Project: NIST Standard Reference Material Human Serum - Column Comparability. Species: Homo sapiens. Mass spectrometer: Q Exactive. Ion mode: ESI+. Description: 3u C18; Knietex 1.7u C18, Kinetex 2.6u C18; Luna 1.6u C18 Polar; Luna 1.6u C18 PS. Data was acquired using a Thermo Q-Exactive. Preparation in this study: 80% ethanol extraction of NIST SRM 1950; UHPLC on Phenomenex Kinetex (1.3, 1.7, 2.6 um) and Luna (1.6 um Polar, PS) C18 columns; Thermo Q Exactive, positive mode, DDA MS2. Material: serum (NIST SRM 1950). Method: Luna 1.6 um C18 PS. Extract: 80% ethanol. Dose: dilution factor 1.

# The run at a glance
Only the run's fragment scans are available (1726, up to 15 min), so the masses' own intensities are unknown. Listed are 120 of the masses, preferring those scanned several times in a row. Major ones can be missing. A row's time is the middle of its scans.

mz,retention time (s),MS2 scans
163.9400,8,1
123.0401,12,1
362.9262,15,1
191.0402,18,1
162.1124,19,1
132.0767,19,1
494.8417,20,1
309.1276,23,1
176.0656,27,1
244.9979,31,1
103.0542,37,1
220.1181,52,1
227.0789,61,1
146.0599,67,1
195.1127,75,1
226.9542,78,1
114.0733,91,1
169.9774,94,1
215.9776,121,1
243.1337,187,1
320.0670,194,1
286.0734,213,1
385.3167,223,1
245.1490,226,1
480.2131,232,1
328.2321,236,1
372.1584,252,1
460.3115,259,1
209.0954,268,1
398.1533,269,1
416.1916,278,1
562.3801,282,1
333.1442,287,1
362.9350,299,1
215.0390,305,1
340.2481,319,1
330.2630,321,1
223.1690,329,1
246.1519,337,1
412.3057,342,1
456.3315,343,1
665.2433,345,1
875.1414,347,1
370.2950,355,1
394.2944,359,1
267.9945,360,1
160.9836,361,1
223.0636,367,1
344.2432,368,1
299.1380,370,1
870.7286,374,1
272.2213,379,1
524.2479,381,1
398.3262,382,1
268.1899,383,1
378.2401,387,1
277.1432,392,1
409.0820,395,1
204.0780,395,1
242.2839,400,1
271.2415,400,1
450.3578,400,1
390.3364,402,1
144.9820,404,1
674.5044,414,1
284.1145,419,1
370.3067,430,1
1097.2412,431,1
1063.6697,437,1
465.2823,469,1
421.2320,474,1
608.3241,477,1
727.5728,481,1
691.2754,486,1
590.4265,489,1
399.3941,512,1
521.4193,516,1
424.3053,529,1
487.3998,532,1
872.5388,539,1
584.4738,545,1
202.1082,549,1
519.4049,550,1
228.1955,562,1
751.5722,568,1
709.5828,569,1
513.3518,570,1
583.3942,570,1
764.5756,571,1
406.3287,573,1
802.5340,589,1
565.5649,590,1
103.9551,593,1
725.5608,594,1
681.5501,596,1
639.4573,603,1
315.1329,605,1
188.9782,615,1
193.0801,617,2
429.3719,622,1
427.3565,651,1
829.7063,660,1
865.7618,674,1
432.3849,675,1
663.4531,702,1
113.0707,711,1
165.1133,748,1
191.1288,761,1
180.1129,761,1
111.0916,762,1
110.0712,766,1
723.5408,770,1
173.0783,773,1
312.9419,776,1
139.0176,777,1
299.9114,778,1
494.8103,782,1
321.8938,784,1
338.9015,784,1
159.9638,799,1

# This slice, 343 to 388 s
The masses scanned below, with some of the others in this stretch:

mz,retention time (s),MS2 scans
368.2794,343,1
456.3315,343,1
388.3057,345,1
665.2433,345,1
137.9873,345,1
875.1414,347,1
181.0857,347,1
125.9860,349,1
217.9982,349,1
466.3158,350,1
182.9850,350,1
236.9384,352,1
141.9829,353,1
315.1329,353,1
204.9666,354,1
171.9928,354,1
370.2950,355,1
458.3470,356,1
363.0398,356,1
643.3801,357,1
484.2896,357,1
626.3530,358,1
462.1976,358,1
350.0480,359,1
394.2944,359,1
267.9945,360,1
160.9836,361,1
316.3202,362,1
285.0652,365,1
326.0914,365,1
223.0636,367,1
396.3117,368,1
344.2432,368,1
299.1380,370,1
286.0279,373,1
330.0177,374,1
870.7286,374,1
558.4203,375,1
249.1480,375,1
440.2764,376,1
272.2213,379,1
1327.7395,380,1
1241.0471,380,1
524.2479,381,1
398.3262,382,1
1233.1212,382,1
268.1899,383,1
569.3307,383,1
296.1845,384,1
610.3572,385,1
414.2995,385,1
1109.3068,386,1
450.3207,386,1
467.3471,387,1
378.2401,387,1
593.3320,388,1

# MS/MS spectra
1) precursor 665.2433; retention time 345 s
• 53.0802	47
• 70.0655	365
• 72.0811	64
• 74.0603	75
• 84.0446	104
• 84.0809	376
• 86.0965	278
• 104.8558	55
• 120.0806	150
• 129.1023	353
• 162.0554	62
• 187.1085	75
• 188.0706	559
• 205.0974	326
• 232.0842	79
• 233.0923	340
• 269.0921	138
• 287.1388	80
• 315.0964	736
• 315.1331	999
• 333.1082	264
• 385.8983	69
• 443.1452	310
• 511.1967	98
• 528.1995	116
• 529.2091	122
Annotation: By mass alone: 129.1023 C6H13N2O+, 120.0806 C8H10N+, 86.0965 C5H12N+, 84.0809 C5H10N+, 84.0446 C4H6NO+, 74.0603 C3H8NO+, 72.0811 C4H10N+, 70.0655 C4H8N+. Often a marker: 120.0806 (phenylalanine immonium), 86.0965 (leucine or isoleucine immonium), 84.0809 (lysine or pipecolate immonium); isomers are possible.

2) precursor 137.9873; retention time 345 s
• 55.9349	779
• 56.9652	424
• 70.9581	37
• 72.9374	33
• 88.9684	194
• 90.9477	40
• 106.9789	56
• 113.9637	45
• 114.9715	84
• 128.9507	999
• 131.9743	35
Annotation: Reads as inorganic or metal-containing ion.

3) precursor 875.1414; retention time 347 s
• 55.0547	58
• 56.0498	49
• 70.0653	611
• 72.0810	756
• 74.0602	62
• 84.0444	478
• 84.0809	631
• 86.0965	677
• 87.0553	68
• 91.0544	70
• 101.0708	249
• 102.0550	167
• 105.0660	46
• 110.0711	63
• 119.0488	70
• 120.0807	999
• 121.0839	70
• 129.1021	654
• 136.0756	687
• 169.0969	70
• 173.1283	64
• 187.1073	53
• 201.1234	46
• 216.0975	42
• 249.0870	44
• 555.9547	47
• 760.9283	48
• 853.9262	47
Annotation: By mass alone: 173.1283 C8H17N2O2+, 169.0969 C8H13N2O2+, 136.0756 C8H10NO+, 129.1021 C6H13N2O+, 120.0807 C8H10N+, 110.0711 C5H8N3+, 102.0550 C4H8NO2+, 101.0708 C4H9N2O+, 91.0544 C7H7+, 87.0553 C3H7N2O+, 86.0965 C5H12N+, 84.0809 C5H10N+, 84.0444 C4H6NO+, 74.0602 C3H8NO+, 72.0810 C4H10N+, 70.0653 C4H8N+, 55.0547 C4H7+. Often a marker: 136.0756 (tyrosine immonium), 120.0807 (phenylalanine immonium), 86.0965 (leucine or isoleucine immonium); isomers are possible.

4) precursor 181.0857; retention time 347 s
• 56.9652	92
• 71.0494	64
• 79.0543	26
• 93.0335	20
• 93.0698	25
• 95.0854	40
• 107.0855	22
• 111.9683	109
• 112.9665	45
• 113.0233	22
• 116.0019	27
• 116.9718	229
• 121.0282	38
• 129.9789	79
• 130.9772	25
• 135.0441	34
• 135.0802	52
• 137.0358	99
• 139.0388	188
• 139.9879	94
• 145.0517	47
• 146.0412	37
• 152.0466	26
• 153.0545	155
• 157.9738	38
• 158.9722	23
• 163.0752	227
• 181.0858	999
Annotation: Ion formula C10H13O3+; adduct and structure open.

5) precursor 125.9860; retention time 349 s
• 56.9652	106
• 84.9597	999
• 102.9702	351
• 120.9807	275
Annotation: Probably not a sample metabolite as such: calcium adduct ion, CaC3H4NO2+.

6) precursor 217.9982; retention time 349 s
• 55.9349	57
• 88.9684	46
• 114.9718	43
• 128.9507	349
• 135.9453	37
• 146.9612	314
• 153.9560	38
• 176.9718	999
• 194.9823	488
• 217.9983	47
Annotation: Reads as inorganic or metal-containing ion.

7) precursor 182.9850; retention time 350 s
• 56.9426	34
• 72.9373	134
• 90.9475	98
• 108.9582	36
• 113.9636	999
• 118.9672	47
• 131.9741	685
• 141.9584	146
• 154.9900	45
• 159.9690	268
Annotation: Reads as inorganic or metal-containing ion.

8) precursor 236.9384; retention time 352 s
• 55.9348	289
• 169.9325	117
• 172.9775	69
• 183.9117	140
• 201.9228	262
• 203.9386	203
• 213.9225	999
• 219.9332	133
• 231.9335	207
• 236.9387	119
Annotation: Reads as inorganic or metal-containing ion.

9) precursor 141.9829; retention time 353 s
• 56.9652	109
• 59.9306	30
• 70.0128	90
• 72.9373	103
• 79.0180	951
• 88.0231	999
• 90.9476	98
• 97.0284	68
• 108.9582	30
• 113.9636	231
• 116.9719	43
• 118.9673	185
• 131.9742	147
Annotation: By mass alone: 79.0180 C5H3O+.

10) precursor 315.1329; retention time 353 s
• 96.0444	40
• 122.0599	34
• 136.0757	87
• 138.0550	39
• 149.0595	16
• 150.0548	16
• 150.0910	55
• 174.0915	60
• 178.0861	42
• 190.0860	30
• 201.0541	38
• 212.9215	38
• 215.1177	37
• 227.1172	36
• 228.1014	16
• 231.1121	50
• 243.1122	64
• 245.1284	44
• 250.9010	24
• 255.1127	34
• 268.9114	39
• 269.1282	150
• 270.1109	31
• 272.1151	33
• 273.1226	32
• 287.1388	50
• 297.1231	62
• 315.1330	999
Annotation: Best ion formula, uncertain: C17H19N2O4+.
Fragment ions: m/z 315.1330 precursor; m/z 297.1231 C17H17N2O3+ (H2O lost); m/z 287.1388 C16H19N2O3+ (CO lost); m/z 273.1226 C15H17N2O3+ (C2H2O lost); m/z 272.1151 C15H16N2O3+•; m/z 269.1282 C16H17N2O2+ (CH2O2 lost); m/z 255.1127 C15H15N2O2+ (C2H4O2 lost); m/z 245.1284 C14H17N2O2+ (C3H2O2 lost); m/z 243.1122 C14H15N2O2+ (C3H4O2 lost); m/z 231.1121 C13H15N2O2+ (C4H4O2 lost); m/z 228.1014 C14H14NO2+ (C3H5NO2 lost); m/z 227.1172 C14H15N2O+ (C3H4O3 lost); m/z 215.1177 C13H15N2O+; m/z 201.0541 C12H9O3+; m/z 190.0860 C11H12NO2+; m/z 178.0861 C10H12NO2+; m/z 174.0915 C11H12NO+; m/z 150.0910 C9H12NO+; m/z 150.0548 C8H8NO2+; m/z 149.0595 C9H9O2+; m/z 138.0550 C7H8NO2+; m/z 136.0757 C8H10NO+; m/z 122.0599 C7H8NO+; m/z 96.0444 C5H6NO+

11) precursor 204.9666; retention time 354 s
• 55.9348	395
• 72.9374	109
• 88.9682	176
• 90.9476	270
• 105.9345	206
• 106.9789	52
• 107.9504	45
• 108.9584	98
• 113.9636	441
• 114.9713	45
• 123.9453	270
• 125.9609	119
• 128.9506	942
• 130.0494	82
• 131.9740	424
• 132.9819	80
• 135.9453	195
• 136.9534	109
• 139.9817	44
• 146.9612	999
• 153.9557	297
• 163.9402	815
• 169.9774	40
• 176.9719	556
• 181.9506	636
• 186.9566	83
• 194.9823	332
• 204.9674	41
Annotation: Reads as inorganic or metal-containing ion.

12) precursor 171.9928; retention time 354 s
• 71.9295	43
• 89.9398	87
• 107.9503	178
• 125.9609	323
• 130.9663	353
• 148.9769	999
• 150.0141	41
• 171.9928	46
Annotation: Reads as inorganic or metal-containing ion.

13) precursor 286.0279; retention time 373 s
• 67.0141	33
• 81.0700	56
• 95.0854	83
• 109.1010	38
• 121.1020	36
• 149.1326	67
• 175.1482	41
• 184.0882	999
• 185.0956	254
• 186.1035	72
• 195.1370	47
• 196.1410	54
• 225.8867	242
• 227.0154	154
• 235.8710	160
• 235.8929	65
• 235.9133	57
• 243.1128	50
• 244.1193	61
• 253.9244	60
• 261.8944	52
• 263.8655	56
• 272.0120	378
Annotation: By mass alone: 81.0700 C6H9+.

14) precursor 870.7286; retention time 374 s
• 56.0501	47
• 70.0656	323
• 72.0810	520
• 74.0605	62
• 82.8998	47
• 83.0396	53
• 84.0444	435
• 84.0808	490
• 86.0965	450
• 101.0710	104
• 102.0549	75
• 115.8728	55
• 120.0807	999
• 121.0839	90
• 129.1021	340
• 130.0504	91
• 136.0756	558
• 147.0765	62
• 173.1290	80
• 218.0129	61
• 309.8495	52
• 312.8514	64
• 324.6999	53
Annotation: By mass alone: 147.0765 C5H11N2O3+, 136.0756 C8H10NO+, 130.0504 C5H8NO3+, 129.1021 C6H13N2O+, 120.0807 C8H10N+, 102.0549 C4H8NO2+, 101.0710 C4H9N2O+, 86.0965 C5H12N+, 84.0808 C5H10N+, 84.0444 C4H6NO+, 74.0605 C3H8NO+, 72.0810 C4H10N+, 70.0656 C4H8N+. Often a marker: 136.0756 (tyrosine immonium), 120.0807 (phenylalanine immonium), 86.0965 (leucine or isoleucine immonium); isomers are possible.

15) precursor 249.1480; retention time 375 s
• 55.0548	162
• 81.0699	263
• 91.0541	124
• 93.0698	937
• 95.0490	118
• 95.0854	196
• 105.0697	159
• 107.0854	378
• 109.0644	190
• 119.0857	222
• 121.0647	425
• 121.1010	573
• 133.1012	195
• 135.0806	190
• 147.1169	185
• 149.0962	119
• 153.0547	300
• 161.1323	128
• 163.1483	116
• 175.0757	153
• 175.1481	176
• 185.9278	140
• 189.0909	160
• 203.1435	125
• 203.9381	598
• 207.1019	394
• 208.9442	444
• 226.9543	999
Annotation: Ion C15H21O3+, likely [M+H]+ of C15H20O3; structure open.
Fragment ions: m/z 207.1019 C12H15O3+ (C3H6 lost); m/z 203.1435 C14H19O+ (CH2O2 lost); m/z 189.0909 C12H13O2+ (C3H8O lost); m/z 175.1481 C13H19+ (C2H2O3 lost); m/z 175.0757 C11H11O2+ (C4H10O lost); m/z 163.1483 C12H19+ (C3H2O3 lost); m/z 161.1323 C12H17+ (C3H4O3 lost); m/z 153.0547 C8H9O3+ (C7H12 lost); m/z 149.0962 C10H13O+; m/z 147.1169 C11H15+; m/z 135.0806 C9H11O+; m/z 133.1012 C10H13+; m/z 121.1010 C9H13+; m/z 121.0647 C8H9O+; m/z 119.0857 C9H11+; m/z 109.0644 C7H9O+; m/z 107.0854 C8H11+; m/z 105.0697 C8H9+; m/z 95.0854 C7H11+; m/z 95.0490 C6H7O+; m/z 93.0698 C7H9+; m/z 91.0541 C7H7+; m/z 81.0699 C6H9+; m/z 55.0548 C4H7+

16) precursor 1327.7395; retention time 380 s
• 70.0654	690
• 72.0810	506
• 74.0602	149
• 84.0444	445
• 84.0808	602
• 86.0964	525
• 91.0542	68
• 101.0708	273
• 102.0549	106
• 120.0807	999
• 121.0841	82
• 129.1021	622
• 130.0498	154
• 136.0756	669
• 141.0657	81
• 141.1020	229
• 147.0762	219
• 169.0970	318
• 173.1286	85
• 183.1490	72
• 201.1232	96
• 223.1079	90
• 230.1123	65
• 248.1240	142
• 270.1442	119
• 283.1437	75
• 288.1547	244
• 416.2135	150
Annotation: By mass alone: 173.1286 C8H17N2O2+, 169.0970 C8H13N2O2+, 147.0762 C5H11N2O3+, 141.1020 C7H13N2O+, 141.0657 C6H9N2O2+, 136.0756 C8H10NO+, 130.0498 C5H8NO3+, 129.1021 C6H13N2O+, 120.0807 C8H10N+, 102.0549 C4H8NO2+, 101.0708 C4H9N2O+, 91.0542 C7H7+, 86.0964 C5H12N+, 84.0808 C5H10N+, 84.0444 C4H6NO+, 74.0602 C3H8NO+, 72.0810 C4H10N+, 70.0654 C4H8N+. Often a marker: 136.0756 (tyrosine immonium), 120.0807 (phenylalanine immonium), 86.0964 (leucine or isoleucine immonium); isomers are possible.

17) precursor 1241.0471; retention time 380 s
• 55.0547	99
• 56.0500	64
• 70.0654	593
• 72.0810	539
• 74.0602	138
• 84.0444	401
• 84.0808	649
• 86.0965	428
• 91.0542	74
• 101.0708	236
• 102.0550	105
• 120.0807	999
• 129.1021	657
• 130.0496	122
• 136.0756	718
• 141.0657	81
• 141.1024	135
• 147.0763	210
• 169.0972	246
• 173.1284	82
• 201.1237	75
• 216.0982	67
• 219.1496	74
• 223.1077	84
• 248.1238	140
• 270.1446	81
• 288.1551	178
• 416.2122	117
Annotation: By mass alone: 173.1284 C8H17N2O2+, 169.0972 C8H13N2O2+, 147.0763 C5H11N2O3+, 141.1024 C7H13N2O+, 141.0657 C6H9N2O2+, 136.0756 C8H10NO+, 130.0496 C5H8NO3+, 129.1021 C6H13N2O+, 120.0807 C8H10N+, 102.0550 C4H8NO2+, 101.0708 C4H9N2O+, 91.0542 C7H7+, 86.0965 C5H12N+, 84.0808 C5H10N+, 84.0444 C4H6NO+, 74.0602 C3H8NO+, 72.0810 C4H10N+, 70.0654 C4H8N+, 56.0500 C3H6N+, 55.0547 C4H7+. Often a marker: 136.0756 (tyrosine immonium), 120.0807 (phenylalanine immonium), 86.0965 (leucine or isoleucine immonium); isomers are possible.

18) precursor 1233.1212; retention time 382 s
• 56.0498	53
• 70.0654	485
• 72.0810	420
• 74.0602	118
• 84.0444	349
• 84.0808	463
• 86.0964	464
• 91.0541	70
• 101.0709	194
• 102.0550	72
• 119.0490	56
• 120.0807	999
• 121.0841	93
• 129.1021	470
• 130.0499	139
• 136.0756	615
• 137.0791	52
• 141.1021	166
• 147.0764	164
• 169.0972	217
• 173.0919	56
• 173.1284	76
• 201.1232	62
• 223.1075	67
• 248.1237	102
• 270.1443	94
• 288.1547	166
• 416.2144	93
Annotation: By mass alone: 173.1284 C8H17N2O2+, 173.0919 C7H13N2O3+, 169.0972 C8H13N2O2+, 147.0764 C5H11N2O3+, 141.1021 C7H13N2O+, 136.0756 C8H10NO+, 130.0499 C5H8NO3+, 129.1021 C6H13N2O+, 120.0807 C8H10N+, 102.0550 C4H8NO2+, 101.0709 C4H9N2O+, 91.0541 C7H7+, 86.0964 C5H12N+, 84.0808 C5H10N+, 84.0444 C4H6NO+, 74.0602 C3H8NO+, 72.0810 C4H10N+, 70.0654 C4H8N+, 56.0498 C3H6N+. Often a marker: 136.0756 (tyrosine immonium), 120.0807 (phenylalanine immonium), 86.0964 (leucine or isoleucine immonium); isomers are possible.

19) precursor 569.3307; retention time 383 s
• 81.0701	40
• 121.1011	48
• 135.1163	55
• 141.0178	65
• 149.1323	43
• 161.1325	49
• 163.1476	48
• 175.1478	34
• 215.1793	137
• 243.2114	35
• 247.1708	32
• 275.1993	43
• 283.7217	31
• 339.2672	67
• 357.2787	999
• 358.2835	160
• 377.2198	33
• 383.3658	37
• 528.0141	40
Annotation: [M+H]+ of C30H48O10; probably CC(CCC(=O)O)C1CCC2C3C(O)CC4CC(OC5OC(C(=O)O)C(O)C(O)C5O)CCC4(C)C3CCC12C or a near isomer. Likely class: Steroids and steroid derivatives.
Fragment ions: m/z 357.2787 C24H37O2+; m/z 339.2672 C24H35O+; m/z 275.1993 C18H27O2+; m/z 215.1793 C16H23+; m/z 163.1476 C12H19+; m/z 161.1325 C12H17+; m/z 149.1323 C11H17+; m/z 141.0178 C6H5O4+; m/z 135.1163 C10H15+; m/z 121.1011 C9H13+

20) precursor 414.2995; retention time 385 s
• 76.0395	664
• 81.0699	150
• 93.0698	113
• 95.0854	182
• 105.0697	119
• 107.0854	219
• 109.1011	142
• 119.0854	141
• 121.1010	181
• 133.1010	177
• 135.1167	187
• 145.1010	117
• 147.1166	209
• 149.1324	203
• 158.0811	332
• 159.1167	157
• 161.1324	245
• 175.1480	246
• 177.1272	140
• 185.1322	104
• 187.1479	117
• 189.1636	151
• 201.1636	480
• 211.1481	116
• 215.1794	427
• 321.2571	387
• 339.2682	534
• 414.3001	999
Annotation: Ion formula C26H40NO3+; adduct and structure open. Likely class: Steroids and steroid derivatives. May be an in-source fragment.
Fragment ions: m/z 414.3001 precursor; m/z 339.2682 C24H35O+ (C2H5NO2 lost); m/z 321.2571 C24H33+ (C2H7NO3 lost); m/z 215.1794 C16H23+; m/z 211.1481 C16H19+; m/z 201.1636 C15H21+; m/z 189.1636 C14H21+; m/z 187.1479 C14H19+; m/z 185.1322 C14H17+; m/z 177.1272 C12H17O+; m/z 175.1480 C13H19+; m/z 161.1324 C12H17+; m/z 159.1167 C12H15+; m/z 158.0811 C7H12NO3+; m/z 149.1324 C11H17+; m/z 147.1166 C11H15+; m/z 145.1010 C11H13+; m/z 135.1167 C10H15+; m/z 133.1010 C10H13+; m/z 121.1010 C9H13+; m/z 119.0854 C9H11+; m/z 109.1011 C8H13+; m/z 107.0854 C8H11+; m/z 105.0697 C8H9+; m/z 95.0854 C7H11+; m/z 93.0698 C7H9+; m/z 81.0699 C6H9+; m/z 76.0395 C2H6NO2+

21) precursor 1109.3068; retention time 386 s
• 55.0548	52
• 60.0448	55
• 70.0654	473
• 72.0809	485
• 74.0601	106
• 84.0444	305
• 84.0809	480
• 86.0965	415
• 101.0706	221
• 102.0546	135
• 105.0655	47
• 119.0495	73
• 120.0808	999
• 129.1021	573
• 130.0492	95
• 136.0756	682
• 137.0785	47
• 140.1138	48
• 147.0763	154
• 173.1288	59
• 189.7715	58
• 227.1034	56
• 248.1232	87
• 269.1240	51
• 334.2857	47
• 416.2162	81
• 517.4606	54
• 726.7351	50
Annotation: By mass alone: 173.1288 C8H17N2O2+, 147.0763 C5H11N2O3+, 136.0756 C8H10NO+, 130.0492 C5H8NO3+, 129.1021 C6H13N2O+, 120.0808 C8H10N+, 102.0546 C4H8NO2+, 101.0706 C4H9N2O+, 86.0965 C5H12N+, 84.0809 C5H10N+, 84.0444 C4H6NO+, 74.0601 C3H8NO+, 72.0809 C4H10N+, 70.0654 C4H8N+, 60.0448 C2H6NO+, 55.0548 C4H7+. Often a marker: 136.0756 (tyrosine immonium), 120.0808 (phenylalanine immonium), 86.0965 (leucine or isoleucine immonium); isomers are possible.

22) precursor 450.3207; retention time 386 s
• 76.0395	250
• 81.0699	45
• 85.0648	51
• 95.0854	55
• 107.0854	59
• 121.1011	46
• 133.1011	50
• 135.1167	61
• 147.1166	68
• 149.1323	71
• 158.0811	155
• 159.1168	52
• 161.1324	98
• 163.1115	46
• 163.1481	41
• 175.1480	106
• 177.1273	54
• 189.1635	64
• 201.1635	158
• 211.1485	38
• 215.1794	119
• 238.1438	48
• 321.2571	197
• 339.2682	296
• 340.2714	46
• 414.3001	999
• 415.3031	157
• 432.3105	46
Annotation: [M+H]+, C26H43NO5, C1(O)CCC2(C)C(C1)CC(O)C1C2CCC2(C)C(C(C)CCC(=O)NCC(=O)O)CCC12, Glycoursodeoxycholic acid [level 2].
Fragment ions: m/z 432.3105 C26H42NO4+ (H2O lost); m/z 414.3001 C26H40NO3+ (2 H2O lost); m/z 339.2682 C24H35O+; m/z 321.2571 C24H33+; m/z 238.1438 C13H20NO3+; m/z 215.1794 C16H23+; m/z 211.1485 C16H19+; m/z 201.1635 C15H21+; m/z 189.1635 C14H21+; m/z 177.1273 C12H17O+; m/z 175.1480 C13H19+; m/z 163.1481 C12H19+; m/z 163.1115 C11H15O+; m/z 161.1324 C12H17+; m/z 159.1168 C12H15+; m/z 158.0811 C7H12NO3+ from *C(C)CCC(=O)NCC(=O)O; m/z 149.1323 C11H17+; m/z 147.1166 C11H15+; m/z 135.1167 C10H15+; m/z 133.1011 C10H13+; m/z 121.1011 C9H13+; m/z 107.0854 C8H11+; m/z 95.0854 C7H11+; m/z 85.0648 C5H9O+; m/z 81.0699 C6H9+; m/z 76.0395 C2H6NO2+

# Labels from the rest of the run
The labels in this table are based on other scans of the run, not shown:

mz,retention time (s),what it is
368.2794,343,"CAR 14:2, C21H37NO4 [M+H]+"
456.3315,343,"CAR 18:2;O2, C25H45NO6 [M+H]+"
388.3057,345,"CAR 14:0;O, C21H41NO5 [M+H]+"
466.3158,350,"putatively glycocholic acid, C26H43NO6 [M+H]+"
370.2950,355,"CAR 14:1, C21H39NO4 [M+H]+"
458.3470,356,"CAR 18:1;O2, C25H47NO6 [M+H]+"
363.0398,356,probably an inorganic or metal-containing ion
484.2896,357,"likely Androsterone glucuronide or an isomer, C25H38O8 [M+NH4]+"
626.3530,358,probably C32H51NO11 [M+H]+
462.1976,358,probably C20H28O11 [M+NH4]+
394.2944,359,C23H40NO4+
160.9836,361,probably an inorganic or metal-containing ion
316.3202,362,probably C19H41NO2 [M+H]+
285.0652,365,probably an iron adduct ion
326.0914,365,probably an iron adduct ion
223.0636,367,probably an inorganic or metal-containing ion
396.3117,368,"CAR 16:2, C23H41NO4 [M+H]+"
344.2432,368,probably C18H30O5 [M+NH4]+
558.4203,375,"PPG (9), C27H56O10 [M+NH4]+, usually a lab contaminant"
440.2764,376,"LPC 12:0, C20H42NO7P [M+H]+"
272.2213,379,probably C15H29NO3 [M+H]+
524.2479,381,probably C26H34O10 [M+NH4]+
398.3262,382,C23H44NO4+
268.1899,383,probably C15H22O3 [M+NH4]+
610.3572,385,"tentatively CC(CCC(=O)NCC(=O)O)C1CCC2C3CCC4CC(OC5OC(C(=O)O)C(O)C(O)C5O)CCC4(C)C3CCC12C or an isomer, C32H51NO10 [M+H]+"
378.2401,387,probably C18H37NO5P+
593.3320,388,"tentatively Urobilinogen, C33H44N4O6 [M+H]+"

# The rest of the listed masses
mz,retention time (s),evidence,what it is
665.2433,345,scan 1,not assigned
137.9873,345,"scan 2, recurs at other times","probably an inorganic or metal-containing ion (perhaps background, or a peak's tail)"
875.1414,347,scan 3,not assigned
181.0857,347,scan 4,probably C10H13O3+
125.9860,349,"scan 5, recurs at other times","probably a calcium adduct ion (perhaps background, or a peak's tail)"
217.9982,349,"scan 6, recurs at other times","probably an inorganic or metal-containing ion (perhaps background, or a peak's tail)"
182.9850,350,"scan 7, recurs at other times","probably an inorganic or metal-containing ion (perhaps background, or a peak's tail)"
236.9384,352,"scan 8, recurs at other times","probably an inorganic or metal-containing ion (perhaps background, or a peak's tail)"
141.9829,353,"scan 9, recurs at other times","not assigned (perhaps background, or a peak's tail)"
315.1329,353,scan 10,tentatively C17H19N2O4+
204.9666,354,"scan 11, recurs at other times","probably an inorganic or metal-containing ion (perhaps background, or a peak's tail)"
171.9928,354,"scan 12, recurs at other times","probably an inorganic or metal-containing ion (perhaps background, or a peak's tail)"
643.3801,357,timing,probably [M+NH4]+ of the molecule that gives 626.3530 (C32H51NO11)
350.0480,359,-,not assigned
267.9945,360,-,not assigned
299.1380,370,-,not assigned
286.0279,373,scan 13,not assigned
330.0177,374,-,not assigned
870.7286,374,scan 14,not assigned
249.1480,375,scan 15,probably C15H20O3 [M+H]+
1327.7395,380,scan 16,not assigned
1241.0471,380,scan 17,not assigned
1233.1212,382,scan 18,not assigned
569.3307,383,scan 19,"likely CC(CCC(=O)O)C1CCC2C3C(O)CC4CC(OC5OC(C(=O)O)C(O)C(O)C5O)CCC4(C)C3CCC12C or an isomer, C30H48O10 [M+H]+"
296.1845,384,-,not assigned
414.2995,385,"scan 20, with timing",probably [M+H-2H2O]+ of the molecule that gives 450.3207 (putatively Glycoursodeoxycholic acid)
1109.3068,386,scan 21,not assigned
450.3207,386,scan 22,"putatively Glycoursodeoxycholic acid, C26H43NO5 [M+H]+"
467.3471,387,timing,probably [M+NH4]+ of the molecule that gives 450.3207 (putatively Glycoursodeoxycholic acid)

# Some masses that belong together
- At 358 s, 2 masses probably come from one molecule, C32H51NO11: 626.3530 [M+H]+ and 643.3801 [M+NH4]+.
- At 386 s, 3 masses probably come from one molecule, putatively Glycoursodeoxycholic acid (C26H43NO5): 450.3207 [M+H]+, 467.3471 [M+NH4]+ and 414.2995 [M+H-2H2O]+.